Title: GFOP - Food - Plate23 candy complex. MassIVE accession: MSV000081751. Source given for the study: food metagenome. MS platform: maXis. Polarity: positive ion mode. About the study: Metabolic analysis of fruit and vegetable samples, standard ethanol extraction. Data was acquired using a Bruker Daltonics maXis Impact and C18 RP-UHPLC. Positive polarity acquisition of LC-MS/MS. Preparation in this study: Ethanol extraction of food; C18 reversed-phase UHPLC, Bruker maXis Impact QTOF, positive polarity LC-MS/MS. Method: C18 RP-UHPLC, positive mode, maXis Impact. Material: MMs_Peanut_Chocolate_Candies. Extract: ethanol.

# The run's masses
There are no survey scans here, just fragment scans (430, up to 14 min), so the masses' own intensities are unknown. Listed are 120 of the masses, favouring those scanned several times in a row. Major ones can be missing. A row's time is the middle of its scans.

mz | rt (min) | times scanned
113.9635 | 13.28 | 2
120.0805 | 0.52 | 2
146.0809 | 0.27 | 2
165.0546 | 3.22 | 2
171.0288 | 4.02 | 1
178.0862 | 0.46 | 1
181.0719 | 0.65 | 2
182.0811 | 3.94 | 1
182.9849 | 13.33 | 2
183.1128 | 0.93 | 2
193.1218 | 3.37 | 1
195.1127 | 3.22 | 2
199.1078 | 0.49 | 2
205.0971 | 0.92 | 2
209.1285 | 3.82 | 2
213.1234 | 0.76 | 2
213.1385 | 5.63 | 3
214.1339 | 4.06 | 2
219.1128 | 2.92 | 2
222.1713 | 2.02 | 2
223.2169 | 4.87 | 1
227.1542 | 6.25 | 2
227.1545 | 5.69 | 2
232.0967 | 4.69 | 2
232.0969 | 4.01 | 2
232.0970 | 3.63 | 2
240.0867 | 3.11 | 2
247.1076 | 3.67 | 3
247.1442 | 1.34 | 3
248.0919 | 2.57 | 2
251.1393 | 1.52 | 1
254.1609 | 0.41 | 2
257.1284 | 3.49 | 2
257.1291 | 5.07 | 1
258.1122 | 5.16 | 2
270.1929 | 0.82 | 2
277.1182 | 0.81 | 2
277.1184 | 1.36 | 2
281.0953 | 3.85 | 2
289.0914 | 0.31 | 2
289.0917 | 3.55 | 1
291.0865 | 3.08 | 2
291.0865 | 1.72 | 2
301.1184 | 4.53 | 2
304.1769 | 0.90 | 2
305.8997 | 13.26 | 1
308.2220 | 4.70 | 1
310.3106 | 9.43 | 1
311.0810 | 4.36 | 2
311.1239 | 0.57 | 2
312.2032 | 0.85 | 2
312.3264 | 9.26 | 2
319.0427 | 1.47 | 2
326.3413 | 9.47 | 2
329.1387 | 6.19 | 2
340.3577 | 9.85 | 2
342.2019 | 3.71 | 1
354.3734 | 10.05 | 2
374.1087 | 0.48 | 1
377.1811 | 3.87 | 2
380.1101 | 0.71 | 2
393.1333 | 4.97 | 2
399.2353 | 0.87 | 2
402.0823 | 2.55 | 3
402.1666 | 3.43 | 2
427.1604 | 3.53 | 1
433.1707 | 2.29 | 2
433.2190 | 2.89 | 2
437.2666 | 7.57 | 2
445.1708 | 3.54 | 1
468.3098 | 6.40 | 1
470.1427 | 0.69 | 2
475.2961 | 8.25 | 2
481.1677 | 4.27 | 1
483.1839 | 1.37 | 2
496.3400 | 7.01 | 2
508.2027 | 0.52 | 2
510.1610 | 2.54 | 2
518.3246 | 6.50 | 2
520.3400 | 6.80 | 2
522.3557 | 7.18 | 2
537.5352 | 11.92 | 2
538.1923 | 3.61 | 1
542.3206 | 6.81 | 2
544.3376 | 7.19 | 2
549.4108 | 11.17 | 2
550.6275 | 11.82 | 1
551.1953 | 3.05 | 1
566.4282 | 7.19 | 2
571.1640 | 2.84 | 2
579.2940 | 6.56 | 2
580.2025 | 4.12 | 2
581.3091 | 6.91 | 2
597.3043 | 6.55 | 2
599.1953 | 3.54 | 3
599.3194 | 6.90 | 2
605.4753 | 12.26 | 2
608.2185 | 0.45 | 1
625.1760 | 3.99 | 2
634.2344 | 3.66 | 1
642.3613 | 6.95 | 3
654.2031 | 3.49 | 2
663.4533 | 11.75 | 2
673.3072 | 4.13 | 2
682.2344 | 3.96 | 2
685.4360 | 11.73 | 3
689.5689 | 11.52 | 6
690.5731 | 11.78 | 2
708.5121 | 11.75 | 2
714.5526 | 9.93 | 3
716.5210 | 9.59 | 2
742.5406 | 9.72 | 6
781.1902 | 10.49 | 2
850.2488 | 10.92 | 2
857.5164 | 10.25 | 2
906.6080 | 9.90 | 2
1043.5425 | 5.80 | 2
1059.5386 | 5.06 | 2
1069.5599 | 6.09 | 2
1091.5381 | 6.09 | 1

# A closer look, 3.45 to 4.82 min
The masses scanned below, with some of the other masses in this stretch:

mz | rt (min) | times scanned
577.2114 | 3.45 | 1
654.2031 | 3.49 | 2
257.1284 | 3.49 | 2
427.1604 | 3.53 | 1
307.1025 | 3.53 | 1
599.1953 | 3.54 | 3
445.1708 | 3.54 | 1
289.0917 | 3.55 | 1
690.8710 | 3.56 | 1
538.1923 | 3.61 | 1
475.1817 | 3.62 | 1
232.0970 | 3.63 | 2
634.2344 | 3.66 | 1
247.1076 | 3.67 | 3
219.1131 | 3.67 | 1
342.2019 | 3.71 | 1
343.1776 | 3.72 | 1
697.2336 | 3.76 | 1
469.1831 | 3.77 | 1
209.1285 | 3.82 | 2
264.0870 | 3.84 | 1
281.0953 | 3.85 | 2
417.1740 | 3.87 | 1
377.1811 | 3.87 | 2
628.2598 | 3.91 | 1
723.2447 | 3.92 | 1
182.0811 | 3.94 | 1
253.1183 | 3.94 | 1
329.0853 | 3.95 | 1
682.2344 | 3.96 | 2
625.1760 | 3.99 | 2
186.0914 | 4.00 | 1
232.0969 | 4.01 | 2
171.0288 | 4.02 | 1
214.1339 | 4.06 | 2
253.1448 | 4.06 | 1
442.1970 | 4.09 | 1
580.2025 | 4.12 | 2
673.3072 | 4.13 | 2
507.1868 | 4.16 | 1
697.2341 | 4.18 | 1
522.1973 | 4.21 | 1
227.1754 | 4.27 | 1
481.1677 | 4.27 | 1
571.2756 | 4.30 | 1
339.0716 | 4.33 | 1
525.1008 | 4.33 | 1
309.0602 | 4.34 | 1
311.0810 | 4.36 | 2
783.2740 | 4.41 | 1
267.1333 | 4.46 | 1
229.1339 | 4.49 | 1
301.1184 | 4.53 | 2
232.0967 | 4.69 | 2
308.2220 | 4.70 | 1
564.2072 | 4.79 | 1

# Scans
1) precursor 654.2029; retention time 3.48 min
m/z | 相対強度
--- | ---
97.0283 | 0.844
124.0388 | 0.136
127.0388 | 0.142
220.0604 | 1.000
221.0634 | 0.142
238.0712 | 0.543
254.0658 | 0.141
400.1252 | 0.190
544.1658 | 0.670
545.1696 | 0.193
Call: Ion formula probably C29H36NO16+. (p = 0.59).
Peak assignments: m/z 97.0283 C5H5O2+; m/z 124.0388 C6H6NO2+; m/z 127.0388 C6H7O3+; m/z 220.0604 C11H10NO4+; m/z 238.0712 C11H12NO5+; m/z 254.0658 C11H12NO6+; m/z 544.1658 C23H30NO14+

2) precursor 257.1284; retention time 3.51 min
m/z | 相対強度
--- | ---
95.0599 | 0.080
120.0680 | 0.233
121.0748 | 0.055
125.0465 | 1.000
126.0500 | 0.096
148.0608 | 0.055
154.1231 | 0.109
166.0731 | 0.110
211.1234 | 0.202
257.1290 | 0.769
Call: Ion formula C15H17N2O2+; adduct and structure open. (p = 0.95).
Peak assignments: m/z 95.0599 C5H7N2+; m/z 120.0680 C7H8N2+•; m/z 125.0465 C6H7NO2+•; m/z 166.0731 C8H10N2O2+•; m/z 211.1234 C14H15N2+ loss of CH2O2; m/z 257.1290 precursor

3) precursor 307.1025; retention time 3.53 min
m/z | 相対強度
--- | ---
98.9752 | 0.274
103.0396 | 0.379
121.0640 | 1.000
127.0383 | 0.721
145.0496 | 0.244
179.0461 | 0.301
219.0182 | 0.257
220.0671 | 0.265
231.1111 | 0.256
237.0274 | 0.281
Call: Mass differences fit C6H10O5 to 145.0496, C6H12O6 to 127.0383. No formula scored well. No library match.

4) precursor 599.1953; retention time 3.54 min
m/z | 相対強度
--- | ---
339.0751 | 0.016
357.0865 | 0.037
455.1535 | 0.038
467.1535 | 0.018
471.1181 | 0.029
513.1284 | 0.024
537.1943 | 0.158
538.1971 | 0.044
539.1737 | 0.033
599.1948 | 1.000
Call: Likely formula C25H36O15 ([M+Na]+, ion C25H36NaO15+). (p = 0.79).
Peak assignments: m/z 339.0751 C8H19O14+; m/z 537.1943 C24H34NaO12+ loss of CH2O3; m/z 599.1948 precursor
Candidates for C25H36O15 [M+Na]+, with the chance of each: CC(O)(CC(=O)O)CC(=O)OCC1OC(OCCc2ccc(O)cc2)C(OC2OCC(O)(CO)C2O)C(O)C1O (0.21); something else (0.79)

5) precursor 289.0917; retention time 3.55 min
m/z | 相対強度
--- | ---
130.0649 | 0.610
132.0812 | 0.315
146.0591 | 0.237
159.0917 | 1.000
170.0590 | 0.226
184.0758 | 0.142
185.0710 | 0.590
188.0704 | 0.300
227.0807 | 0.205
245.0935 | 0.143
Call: Likely calcium adduct ion: CaC7H20N3O5Na+. (p = 0.50)

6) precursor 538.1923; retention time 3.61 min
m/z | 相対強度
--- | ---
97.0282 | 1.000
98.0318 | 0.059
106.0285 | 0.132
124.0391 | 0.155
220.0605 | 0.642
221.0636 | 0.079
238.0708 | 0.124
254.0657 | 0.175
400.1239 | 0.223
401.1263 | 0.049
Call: [M+H]+ of C25H31NO12; a weak lead is O=C(OCC1(O)COC(OC2C(Oc3ccc(CCO)cc3)OC(CO)C(O)C2O)C1O)c1cccnc1 or something close to it. (p = 0.56). Likely class: Organooxygen compounds.
Peak assignments: m/z 97.0282 C5H5O2+; m/z 106.0285 C6H4NO+; m/z 124.0391 C6H6NO2+; m/z 220.0605 C11H10NO4+; m/z 238.0708 C11H12NO5+; m/z 254.0657 C11H12NO6+; m/z 400.1239 C17H22NO10+

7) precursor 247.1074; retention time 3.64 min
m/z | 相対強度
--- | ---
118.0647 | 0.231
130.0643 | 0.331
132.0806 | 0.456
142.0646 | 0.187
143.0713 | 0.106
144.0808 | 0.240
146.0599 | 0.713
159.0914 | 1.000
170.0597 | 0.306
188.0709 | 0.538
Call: C13H14N2O3, seen as [M+H]+. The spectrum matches N-Acetyltryptophan, CC(O)=NC(Cc1c[nH]c2ccccc12)C(=O)O (MSI level 2). (Organic acids and derivatives / Carboxylic acids and derivatives).
Peak assignments: m/z 118.0647 C8H8N+ (*c1c[nH]c2ccccc12); m/z 130.0643 C9H8N+ indolylmethyl (quinolinium); m/z 132.0806 C9H10N+ (*Cc1c[nH]c2ccccc12); m/z 142.0646 C10H8N+; m/z 144.0808 C10H10N+; m/z 146.0599 C9H8NO+; m/z 159.0914 C10H11N2+ tryptophan immonium; m/z 170.0597 C11H8NO+ loss of C2H7NO2; m/z 188.0709 C11H10NO2+ (*C(Cc1c[nH]c2ccccc12)C(=O)O)

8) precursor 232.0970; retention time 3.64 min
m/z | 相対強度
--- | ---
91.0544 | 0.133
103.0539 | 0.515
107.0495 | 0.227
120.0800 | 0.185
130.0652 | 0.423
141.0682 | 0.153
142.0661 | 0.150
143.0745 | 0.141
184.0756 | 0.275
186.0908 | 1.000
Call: Likely formula C13H13NO3 ([M+H]+, ion C13H14NO3+). (p = 0.92). Likely class: Carboxylic acids and derivatives.
Peak assignments: m/z 91.0544 C7H7+; m/z 103.0539 C8H7+; m/z 107.0495 C7H7O+; m/z 120.0800 C8H10N+; m/z 130.0652 C9H8N+; m/z 184.0756 C12H10NO+ loss of CH4O2; m/z 186.0908 C12H12NO+ loss of CH2O2
Candidates for C13H13NO3 [M+H]+, with the chance of each: 2-(furan-2-ylamino)-3-phenylpropanoic acid, O=C(O)C(Cc1ccccc1)Nc1ccco1 (0.14); O=C(O)C(Cc1ccccc1)N1CC=CC1=O (in silico) (0.14); 2-(but-3-ynoylamino)-3-phenylpropanoic acid, C#CCC(=O)NC(Cc1ccccc1)C(=O)O (0.03); something else (0.69)

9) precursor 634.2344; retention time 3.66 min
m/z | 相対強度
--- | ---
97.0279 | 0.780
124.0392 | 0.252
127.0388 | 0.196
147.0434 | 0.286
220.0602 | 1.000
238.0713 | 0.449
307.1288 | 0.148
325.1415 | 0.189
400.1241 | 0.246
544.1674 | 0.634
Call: Low-mass fragments fit 127.0388 C6H7O3+, 124.0392 C6H6NO2+. No formula scored well. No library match.

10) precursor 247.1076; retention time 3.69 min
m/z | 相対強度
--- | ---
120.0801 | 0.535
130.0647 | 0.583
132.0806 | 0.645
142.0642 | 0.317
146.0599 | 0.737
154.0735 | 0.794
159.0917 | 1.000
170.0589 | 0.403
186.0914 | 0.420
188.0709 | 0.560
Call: Tentative: N-Acetyltryptophan (C13H14N2O3, [M+H]+), CC(O)=NC(Cc1c[nH]c2ccccc12)C(=O)O, or a close isomer. (Carboxylic acids and derivatives).
Peak assignments: m/z 130.0647 C9H8N+; m/z 132.0806 C9H10N+; m/z 142.0642 C10H8N+; m/z 146.0599 C9H8NO+; m/z 159.0917 C10H11N2+ loss of C3H4O3; m/z 170.0589 C11H8NO+ loss of C2H7NO2; m/z 188.0709 C11H10NO2+ loss of C2H5NO

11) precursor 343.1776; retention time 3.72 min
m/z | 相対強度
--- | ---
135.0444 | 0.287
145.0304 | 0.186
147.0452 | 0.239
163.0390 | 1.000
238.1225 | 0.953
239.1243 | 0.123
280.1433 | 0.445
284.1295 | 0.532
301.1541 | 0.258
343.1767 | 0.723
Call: Ion formula probably C18H23N4O3+. (p = 0.53).
Peak assignments: m/z 135.0444 C8H7O2+; m/z 163.0390 C9H7O3+; m/z 238.1225 C16H16NO+; m/z 280.1433 C17H18N3O+ loss of CH5NO2; m/z 301.1541 C17H21N2O3+ loss of CH2N2; m/z 343.1767 precursor

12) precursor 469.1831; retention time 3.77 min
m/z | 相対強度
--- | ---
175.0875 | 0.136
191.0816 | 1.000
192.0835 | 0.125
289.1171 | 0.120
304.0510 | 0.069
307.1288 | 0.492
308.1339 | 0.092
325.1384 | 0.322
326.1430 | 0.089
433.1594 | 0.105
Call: Ion formula probably C21H29N2O10+. (p = 0.85).
Peak assignments: m/z 191.0816 C10H11N2O2+; m/z 289.1171 C15H17N2O4+; m/z 307.1288 C15H19N2O5+; m/z 325.1384 C15H21N2O6+; m/z 433.1594 C21H25N2O8+ loss of 2 H2O

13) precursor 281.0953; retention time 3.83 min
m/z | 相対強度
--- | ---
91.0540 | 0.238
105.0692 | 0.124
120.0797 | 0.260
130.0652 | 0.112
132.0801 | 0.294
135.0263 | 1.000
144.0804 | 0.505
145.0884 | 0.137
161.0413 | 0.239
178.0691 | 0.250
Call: Likely formula C13H16N2O3S ([M+H]+, ion C13H17N2O3S+). (p = 0.85). Likely class: Carboxylic acids and derivatives.
Peak assignments: m/z 91.0540 C7H7+; m/z 105.0692 C8H9+; m/z 120.0797 C8H10N+; m/z 130.0652 C9H8N+; m/z 132.0801 C9H10N+; m/z 135.0263 C8H7S+; m/z 144.0804 C10H10N+; m/z 145.0884 C10H11N+•; m/z 161.0413 C10H9S+; m/z 178.0691 C10H12NS+
Candidates for C13H16N2O3S [M+H]+, with the chance of each: O=C(O)CNC(=O)C1CSC(Cc2ccccc2)N1 (in silico) (0.20); something else (0.80)

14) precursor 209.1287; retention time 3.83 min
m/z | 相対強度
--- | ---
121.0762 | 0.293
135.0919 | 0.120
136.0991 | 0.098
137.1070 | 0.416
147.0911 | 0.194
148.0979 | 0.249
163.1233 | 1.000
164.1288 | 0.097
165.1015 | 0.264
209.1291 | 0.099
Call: Ion formula C11H17N2O2+; adduct and structure open. (p = 0.99).
Peak assignments: m/z 121.0762 C7H9N2+ loss of C4H8O2; m/z 135.0919 C8H11N2+ loss of C3H6O2; m/z 137.1070 C8H13N2+ loss of C3H4O2; m/z 147.0911 C9H11N2+ loss of C2H6O2; m/z 163.1233 C10H15N2+ loss of CH2O2; m/z 165.1015 C9H13N2O+ loss of C2H4O; m/z 209.1291 precursor

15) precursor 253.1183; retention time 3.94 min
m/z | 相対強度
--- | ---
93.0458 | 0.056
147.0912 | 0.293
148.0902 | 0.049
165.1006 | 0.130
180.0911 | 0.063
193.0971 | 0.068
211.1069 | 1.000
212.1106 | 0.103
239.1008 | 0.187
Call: Ion formula probably C12H17N2O4+. The call may need more than this one scan. (p = 0.64).
Peak assignments: m/z 147.0912 C9H11N2+; m/z 193.0971 C10H13N2O2+ loss of C2H4O2; m/z 211.1069 C10H15N2O3+ loss of C2H2O

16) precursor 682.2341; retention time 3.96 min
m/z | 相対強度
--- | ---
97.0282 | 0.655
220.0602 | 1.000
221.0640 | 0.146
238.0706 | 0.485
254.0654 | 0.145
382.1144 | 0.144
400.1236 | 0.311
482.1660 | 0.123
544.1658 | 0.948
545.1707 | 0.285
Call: Likely formula C31H39NO16 ([M+H]+, ion C31H40NO16+). (p = 0.82).
Peak assignments: m/z 97.0282 C5H5O2+; m/z 220.0602 C11H10NO4+; m/z 238.0706 C11H12NO5+; m/z 254.0654 C11H12NO6+; m/z 400.1236 C17H22NO10+; m/z 482.1660 C22H28NO11+; m/z 544.1658 C23H30NO14+

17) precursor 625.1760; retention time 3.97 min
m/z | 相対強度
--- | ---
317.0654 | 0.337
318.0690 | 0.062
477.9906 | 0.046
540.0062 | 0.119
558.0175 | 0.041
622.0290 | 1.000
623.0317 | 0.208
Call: Ion formula C28H33O16+; adduct and structure open. Much of the strong signal is not assigned to this ion.

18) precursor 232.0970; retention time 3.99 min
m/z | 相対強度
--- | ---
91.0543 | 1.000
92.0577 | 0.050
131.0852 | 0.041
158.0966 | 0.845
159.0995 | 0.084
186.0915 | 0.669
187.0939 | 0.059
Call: Likely formula C13H13NO3 ([M+H]+, ion C13H14NO3+). (p = 0.86).
Peak assignments: m/z 91.0543 C7H7+; m/z 131.0852 C10H11+; m/z 158.0966 C11H12N+ loss of C2H2O3; m/z 186.0915 C12H12NO+ loss of CH2O2
Candidates for C13H13NO3 [M+H]+, with the chance of each: O=C(O)C(Cc1ccccc1)N1CC=CC1=O (in silico) (0.09); O=C(O)C1CCC(=O)N1C=Cc1ccccc1 (in silico) (0.04); 1-benzyl-3-oxa-8-azabicyclo[3.2.1]octane-2,4-dione, O=C1OC(=O)C2(Cc3ccccc3)CCC1N2 (0.04); something else (0.83)

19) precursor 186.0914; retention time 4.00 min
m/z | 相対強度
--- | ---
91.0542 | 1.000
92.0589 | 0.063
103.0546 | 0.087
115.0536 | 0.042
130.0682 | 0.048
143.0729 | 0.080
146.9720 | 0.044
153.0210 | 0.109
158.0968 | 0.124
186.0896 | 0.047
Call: Likely formula C12H11NO ([M+H]+, ion C12H12NO+). (p = 0.70).
Peak assignments: m/z 91.0542 C7H7+ loss of C5H5NO; m/z 103.0546 C8H7+ loss of C4H5NO; m/z 115.0536 C9H7+ loss of C3H5NO; m/z 158.0968 C11H12N+ loss of CO; m/z 186.0896 precursor

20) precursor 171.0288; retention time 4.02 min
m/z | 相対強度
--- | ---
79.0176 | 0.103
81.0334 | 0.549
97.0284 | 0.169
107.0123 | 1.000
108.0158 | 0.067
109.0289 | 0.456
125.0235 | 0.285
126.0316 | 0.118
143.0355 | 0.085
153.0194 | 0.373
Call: Tentatively Gallic acid, O=C(O)c1cc(O)c(O)c(O)c1 (C7H6O5, [M+H]+). (p = 0.63). Likely class: Benzene and substituted derivatives.
Peak assignments: m/z 79.0176 C5H3O+ loss of C2H4O4; m/z 81.0334 C5H5O+ loss of C2H2O4; m/z 97.0284 C5H5O2+ loss of C2H2O3; m/z 109.0289 C6H5O2+ loss of CH2O3; m/z 125.0235 C6H5O3+ loss of CH2O2; m/z 126.0316 C6H6O3+•
Candidates for C7H6O5 [M+H]+, with the chance of each: Gallic acid, O=C(O)c1cc(O)c(O)c(O)c1 (0.63); 7-oxabicyclo[4.2.0]octa-1(6),2,4-triene-4,5,8,8-tetrol, Oc1ccc2c(c1O)OC2(O)O (0.06); something else (0.31)

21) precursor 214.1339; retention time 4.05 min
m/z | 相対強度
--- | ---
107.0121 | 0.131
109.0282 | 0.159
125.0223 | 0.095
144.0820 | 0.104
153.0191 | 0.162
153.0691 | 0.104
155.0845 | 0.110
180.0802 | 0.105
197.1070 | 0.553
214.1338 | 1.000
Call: Likely formula C13H15N3 ([M+H]+, ion C13H16N3+). (p = 0.90).
Peak assignments: m/z 153.0691 C12H9+ loss of CH7N3; m/z 155.0845 C12H11+ loss of CH5N3; m/z 197.1070 C13H13N2+ loss of NH3; m/z 214.1338 precursor

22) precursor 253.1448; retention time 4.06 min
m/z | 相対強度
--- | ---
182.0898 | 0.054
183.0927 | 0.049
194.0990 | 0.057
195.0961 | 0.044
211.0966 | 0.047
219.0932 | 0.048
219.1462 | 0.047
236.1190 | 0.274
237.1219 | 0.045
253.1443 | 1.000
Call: Ion formula probably C15H17N4+.

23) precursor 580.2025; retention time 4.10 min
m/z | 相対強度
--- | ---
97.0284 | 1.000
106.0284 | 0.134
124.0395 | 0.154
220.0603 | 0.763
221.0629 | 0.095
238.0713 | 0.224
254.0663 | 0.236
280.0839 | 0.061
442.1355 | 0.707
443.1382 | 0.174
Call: Likely formula C27H33NO13 ([M+H]+, ion C27H34NO13+). (p = 0.85).
Peak assignments: m/z 97.0284 C5H5O2+; m/z 106.0284 C6H4NO+; m/z 124.0395 C6H6NO2+; m/z 220.0603 C11H10NO4+; m/z 238.0713 C11H12NO5+; m/z 254.0663 C11H12NO6+; m/z 442.1355 C19H24NO11+

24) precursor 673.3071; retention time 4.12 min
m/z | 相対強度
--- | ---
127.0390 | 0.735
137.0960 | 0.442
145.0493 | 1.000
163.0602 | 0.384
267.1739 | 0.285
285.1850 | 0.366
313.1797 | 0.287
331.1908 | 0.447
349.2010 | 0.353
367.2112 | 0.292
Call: Likely formula C32H48O15 ([M+H]+, ion C32H49O15+). (p = 0.81).
Peak assignments: m/z 127.0390 C6H7O3+; m/z 137.0960 C9H13O+; m/z 145.0493 C6H9O4+; m/z 163.0602 C6H11O5+; m/z 267.1739 C19H23O+; m/z 285.1850 C19H25O2+; m/z 313.1797 C20H25O3+; m/z 331.1908 C20H27O4+; m/z 349.2010 C20H29O5+; m/z 367.2112 C20H31O6+

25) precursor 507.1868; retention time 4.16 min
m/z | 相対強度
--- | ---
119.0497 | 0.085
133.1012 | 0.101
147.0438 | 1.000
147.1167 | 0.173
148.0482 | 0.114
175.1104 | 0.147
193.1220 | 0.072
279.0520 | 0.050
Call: Low-mass fragments fit 147.1167 C11H15+, 133.1012 C10H13+. No formula scored well. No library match.

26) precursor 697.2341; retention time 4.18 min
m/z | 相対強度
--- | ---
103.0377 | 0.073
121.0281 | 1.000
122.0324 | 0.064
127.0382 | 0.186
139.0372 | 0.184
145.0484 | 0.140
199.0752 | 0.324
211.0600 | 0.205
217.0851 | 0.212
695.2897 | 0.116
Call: Likely formula C32H40O17 ([M+H]+, ion C32H41O17+). (p = 0.77).
Peak assignments: m/z 121.0281 C7H5O2+; m/z 127.0382 C6H7O3+; m/z 145.0484 C6H9O4+; m/z 199.0752 C13H11O2+; m/z 211.0600 C10H11O5+; m/z 217.0851 C13H13O3+

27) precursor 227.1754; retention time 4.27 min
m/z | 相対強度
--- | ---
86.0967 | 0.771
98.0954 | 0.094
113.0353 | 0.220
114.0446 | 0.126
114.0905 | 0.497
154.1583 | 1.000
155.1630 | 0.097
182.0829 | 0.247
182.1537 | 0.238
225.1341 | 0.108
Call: Ion formula probably C12H23N2O2+. The call may need more than this one scan. (p = 0.71).
Peak assignments: m/z 86.0967 C5H12N+; m/z 98.0954 C6H12N+; m/z 114.0905 C6H12NO+; m/z 154.1583 C10H20N+ loss of C2H3NO2; m/z 182.1537 C11H20NO+ loss of CH3NO
Candidates for C12H22N2O2 [M+H]+, with the chance of each: Cyclo(L-leucyl-leucyl), CC(C)CC1NC(=O)C(CC(C)C)NC1=O (0.32); Cyclo-(Leu-Ile), CCC(C)C1N=C(O)C(CC(C)C)N=C1O (0.03); something else (0.65)

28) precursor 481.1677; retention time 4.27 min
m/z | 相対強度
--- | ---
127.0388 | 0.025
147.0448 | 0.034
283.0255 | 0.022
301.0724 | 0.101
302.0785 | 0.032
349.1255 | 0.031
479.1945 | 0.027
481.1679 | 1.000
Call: Mass differences fit C5H8O4 to 349.1255. Low-mass fragments fit 127.0388 C6H7O3+. No formula scored well. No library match.

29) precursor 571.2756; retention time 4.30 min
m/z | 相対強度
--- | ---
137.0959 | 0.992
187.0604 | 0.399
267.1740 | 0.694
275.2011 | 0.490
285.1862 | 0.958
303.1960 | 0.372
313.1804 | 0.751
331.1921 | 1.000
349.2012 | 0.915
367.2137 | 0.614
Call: Likely formula C28H42O12 ([M+H]+, ion C28H43O12+). (p = 0.95).
Peak assignments: m/z 137.0959 C9H13O+; m/z 187.0604 C8H11O5+; m/z 267.1740 C19H23O+; m/z 275.2011 C18H27O2+; m/z 303.1960 C19H27O3+; m/z 313.1804 C20H25O3+; m/z 349.2012 C20H29O5+

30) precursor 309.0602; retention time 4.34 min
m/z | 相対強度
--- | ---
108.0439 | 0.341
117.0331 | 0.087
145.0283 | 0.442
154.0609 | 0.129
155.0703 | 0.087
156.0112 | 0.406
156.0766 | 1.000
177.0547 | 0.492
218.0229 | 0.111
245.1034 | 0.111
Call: Low-mass fragments fit 156.0766 C6H10N3O2+, 155.0703 C8H11O3+, 154.0609 C6H8N3O2+. No formula scored well. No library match.

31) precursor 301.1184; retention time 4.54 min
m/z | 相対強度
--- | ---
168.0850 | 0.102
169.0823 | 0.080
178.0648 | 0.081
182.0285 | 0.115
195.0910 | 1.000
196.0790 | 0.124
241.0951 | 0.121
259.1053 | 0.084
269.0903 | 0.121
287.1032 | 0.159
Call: Likely formula C16H16N2O4 ([M+H]+, ion C16H17N2O4+). (p = 0.95). Likely class: Carboxylic acids and derivatives.
Peak assignments: m/z 178.0648 C13H8N+; m/z 195.0910 C13H11N2+; m/z 269.0903 C15H13N2O3+ loss of CH4O; m/z 287.1032 C15H15N2O4+ loss of CH2
Candidates for C16H16N2O4 [M+H]+, with the chance of each: COC(=O)c1ccc(NC(Cc2ccccc2)C(=O)O)cn1 (in silico) (0.22); something else (0.78)

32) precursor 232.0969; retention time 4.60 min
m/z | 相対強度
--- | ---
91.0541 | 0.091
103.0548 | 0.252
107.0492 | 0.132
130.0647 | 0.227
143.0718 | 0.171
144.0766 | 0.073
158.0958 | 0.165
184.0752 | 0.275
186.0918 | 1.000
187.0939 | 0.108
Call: Likely formula C13H13NO3 ([M+H]+, ion C13H14NO3+). (p = 0.92). Likely class: Carboxylic acids and derivatives.
Peak assignments: m/z 91.0541 C7H7+; m/z 103.0548 C8H7+; m/z 107.0492 C7H7O+; m/z 130.0647 C9H8N+; m/z 143.0718 C10H9N+•; m/z 158.0958 C11H12N+ loss of C2H2O3; m/z 184.0752 C12H10NO+ loss of CH4O2; m/z 186.0918 C12H12NO+ loss of CH2O2
Candidates for C13H13NO3 [M+H]+, with the chance of each: 2-(furan-2-ylamino)-3-phenylpropanoic acid, O=C(O)C(Cc1ccccc1)Nc1ccco1 (0.14); O=C(O)C(Cc1ccccc1)N1CC=CC1=O (in silico) (0.14); 2-(but-3-ynoylamino)-3-phenylpropanoic acid, C#CCC(=O)NC(Cc1ccccc1)C(=O)O (0.03); something else (0.69)

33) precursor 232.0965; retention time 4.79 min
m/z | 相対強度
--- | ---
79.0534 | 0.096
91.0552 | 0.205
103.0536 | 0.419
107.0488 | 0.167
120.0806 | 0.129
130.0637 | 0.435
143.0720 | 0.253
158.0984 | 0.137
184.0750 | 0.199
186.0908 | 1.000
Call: Likely formula C13H13NO3 ([M+H]+, ion C13H14NO3+). (p = 0.92). Likely class: Carboxylic acids and derivatives.
Peak assignments: m/z 79.0534 C6H7+; m/z 103.0536 C8H7+; m/z 107.0488 C7H7O+; m/z 120.0806 C8H10N+; m/z 143.0720 C10H9N+•; m/z 184.0750 C12H10NO+ loss of CH4O2; m/z 186.0908 C12H12NO+ loss of CH2O2
Candidates for C13H13NO3 [M+H]+, with the chance of each: 2-(furan-2-ylamino)-3-phenylpropanoic acid, O=C(O)C(Cc1ccccc1)Nc1ccco1 (0.14); O=C(O)C(Cc1ccccc1)N1CC=CC1=O (in silico) (0.14); 2-(but-3-ynoylamino)-3-phenylpropanoic acid, C#CCC(=O)NC(Cc1ccccc1)C(=O)O (0.03); something else (0.69)

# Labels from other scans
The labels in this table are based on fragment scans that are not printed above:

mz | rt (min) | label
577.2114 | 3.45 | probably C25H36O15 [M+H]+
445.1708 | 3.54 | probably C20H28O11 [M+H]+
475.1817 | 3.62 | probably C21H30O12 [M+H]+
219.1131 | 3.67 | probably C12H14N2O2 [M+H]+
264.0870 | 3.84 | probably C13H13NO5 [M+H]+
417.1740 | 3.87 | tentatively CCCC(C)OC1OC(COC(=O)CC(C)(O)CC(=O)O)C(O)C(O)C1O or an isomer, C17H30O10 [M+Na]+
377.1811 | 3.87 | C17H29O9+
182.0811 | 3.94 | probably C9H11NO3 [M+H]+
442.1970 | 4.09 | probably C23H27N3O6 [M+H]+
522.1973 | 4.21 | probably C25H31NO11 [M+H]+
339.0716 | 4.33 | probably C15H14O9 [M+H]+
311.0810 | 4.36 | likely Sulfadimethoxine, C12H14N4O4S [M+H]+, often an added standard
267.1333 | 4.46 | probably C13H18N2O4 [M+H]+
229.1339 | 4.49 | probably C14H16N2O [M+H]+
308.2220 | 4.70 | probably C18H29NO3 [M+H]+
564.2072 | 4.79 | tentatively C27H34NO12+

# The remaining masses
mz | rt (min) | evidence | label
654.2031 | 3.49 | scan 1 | tentatively C29H36NO16+
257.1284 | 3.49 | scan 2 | C15H17N2O2+
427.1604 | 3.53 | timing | probably [M+H-H2O]+ of the molecule that gives 445.1708 (C20H28O11)
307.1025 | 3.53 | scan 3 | unassigned
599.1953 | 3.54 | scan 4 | probably C25H36O15 [M+Na]+
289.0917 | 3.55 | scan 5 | probably a calcium adduct ion
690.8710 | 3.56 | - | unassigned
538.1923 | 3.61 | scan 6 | tentatively O=C(OCC1(O)COC(OC2C(Oc3ccc(CCO)cc3)OC(CO)C(O)C2O)C1O)c1cccnc1 or an isomer, C25H31NO12 [M+H]+
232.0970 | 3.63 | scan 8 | probably C13H13NO3 [M+H]+
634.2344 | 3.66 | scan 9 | unassigned
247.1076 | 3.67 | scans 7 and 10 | putatively N-Acetyltryptophan, C13H14N2O3 [M+H]+
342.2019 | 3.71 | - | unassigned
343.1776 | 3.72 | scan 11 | tentatively C18H23N4O3+
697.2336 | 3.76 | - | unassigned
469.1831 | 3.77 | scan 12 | tentatively C21H29N2O10+
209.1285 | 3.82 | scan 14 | C11H17N2O2+
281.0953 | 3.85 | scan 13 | probably C13H16N2O3S [M+H]+
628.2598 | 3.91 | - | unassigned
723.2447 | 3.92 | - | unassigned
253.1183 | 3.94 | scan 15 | tentatively C12H17N2O4+
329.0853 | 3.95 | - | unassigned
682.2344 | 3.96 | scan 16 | probably C31H39NO16 [M+H]+
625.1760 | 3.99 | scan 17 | probably C28H33O16+ (the spectrum may be mixed)
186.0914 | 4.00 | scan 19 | probably C12H11NO [M+H]+
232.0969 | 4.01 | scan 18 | probably C13H13NO3 [M+H]+
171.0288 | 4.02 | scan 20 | tentatively Gallic acid, C7H6O5 [M+H]+
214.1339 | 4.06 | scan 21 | probably C13H15N3 [M+H]+
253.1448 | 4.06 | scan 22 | tentatively C15H17N4+
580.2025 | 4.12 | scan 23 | probably C27H33NO13 [M+H]+
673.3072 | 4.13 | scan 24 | probably C32H48O15 [M+H]+
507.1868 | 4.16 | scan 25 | unassigned
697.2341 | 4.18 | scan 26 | probably C32H40O17 [M+H]+
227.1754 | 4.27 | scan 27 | tentatively C12H23N2O2+
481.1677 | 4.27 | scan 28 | unassigned
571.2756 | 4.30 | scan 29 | probably C28H42O12 [M+H]+
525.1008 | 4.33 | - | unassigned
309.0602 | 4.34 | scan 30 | unassigned
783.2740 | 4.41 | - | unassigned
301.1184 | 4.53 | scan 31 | probably C16H16N2O4 [M+H]+
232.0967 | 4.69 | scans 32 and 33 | probably C13H13NO3 [M+H]+

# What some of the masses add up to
- At 3.54 min, 2 masses probably come from one molecule, C20H28O11: 445.1708 [M+H]+ and 427.1604 [M+H-H2O]+.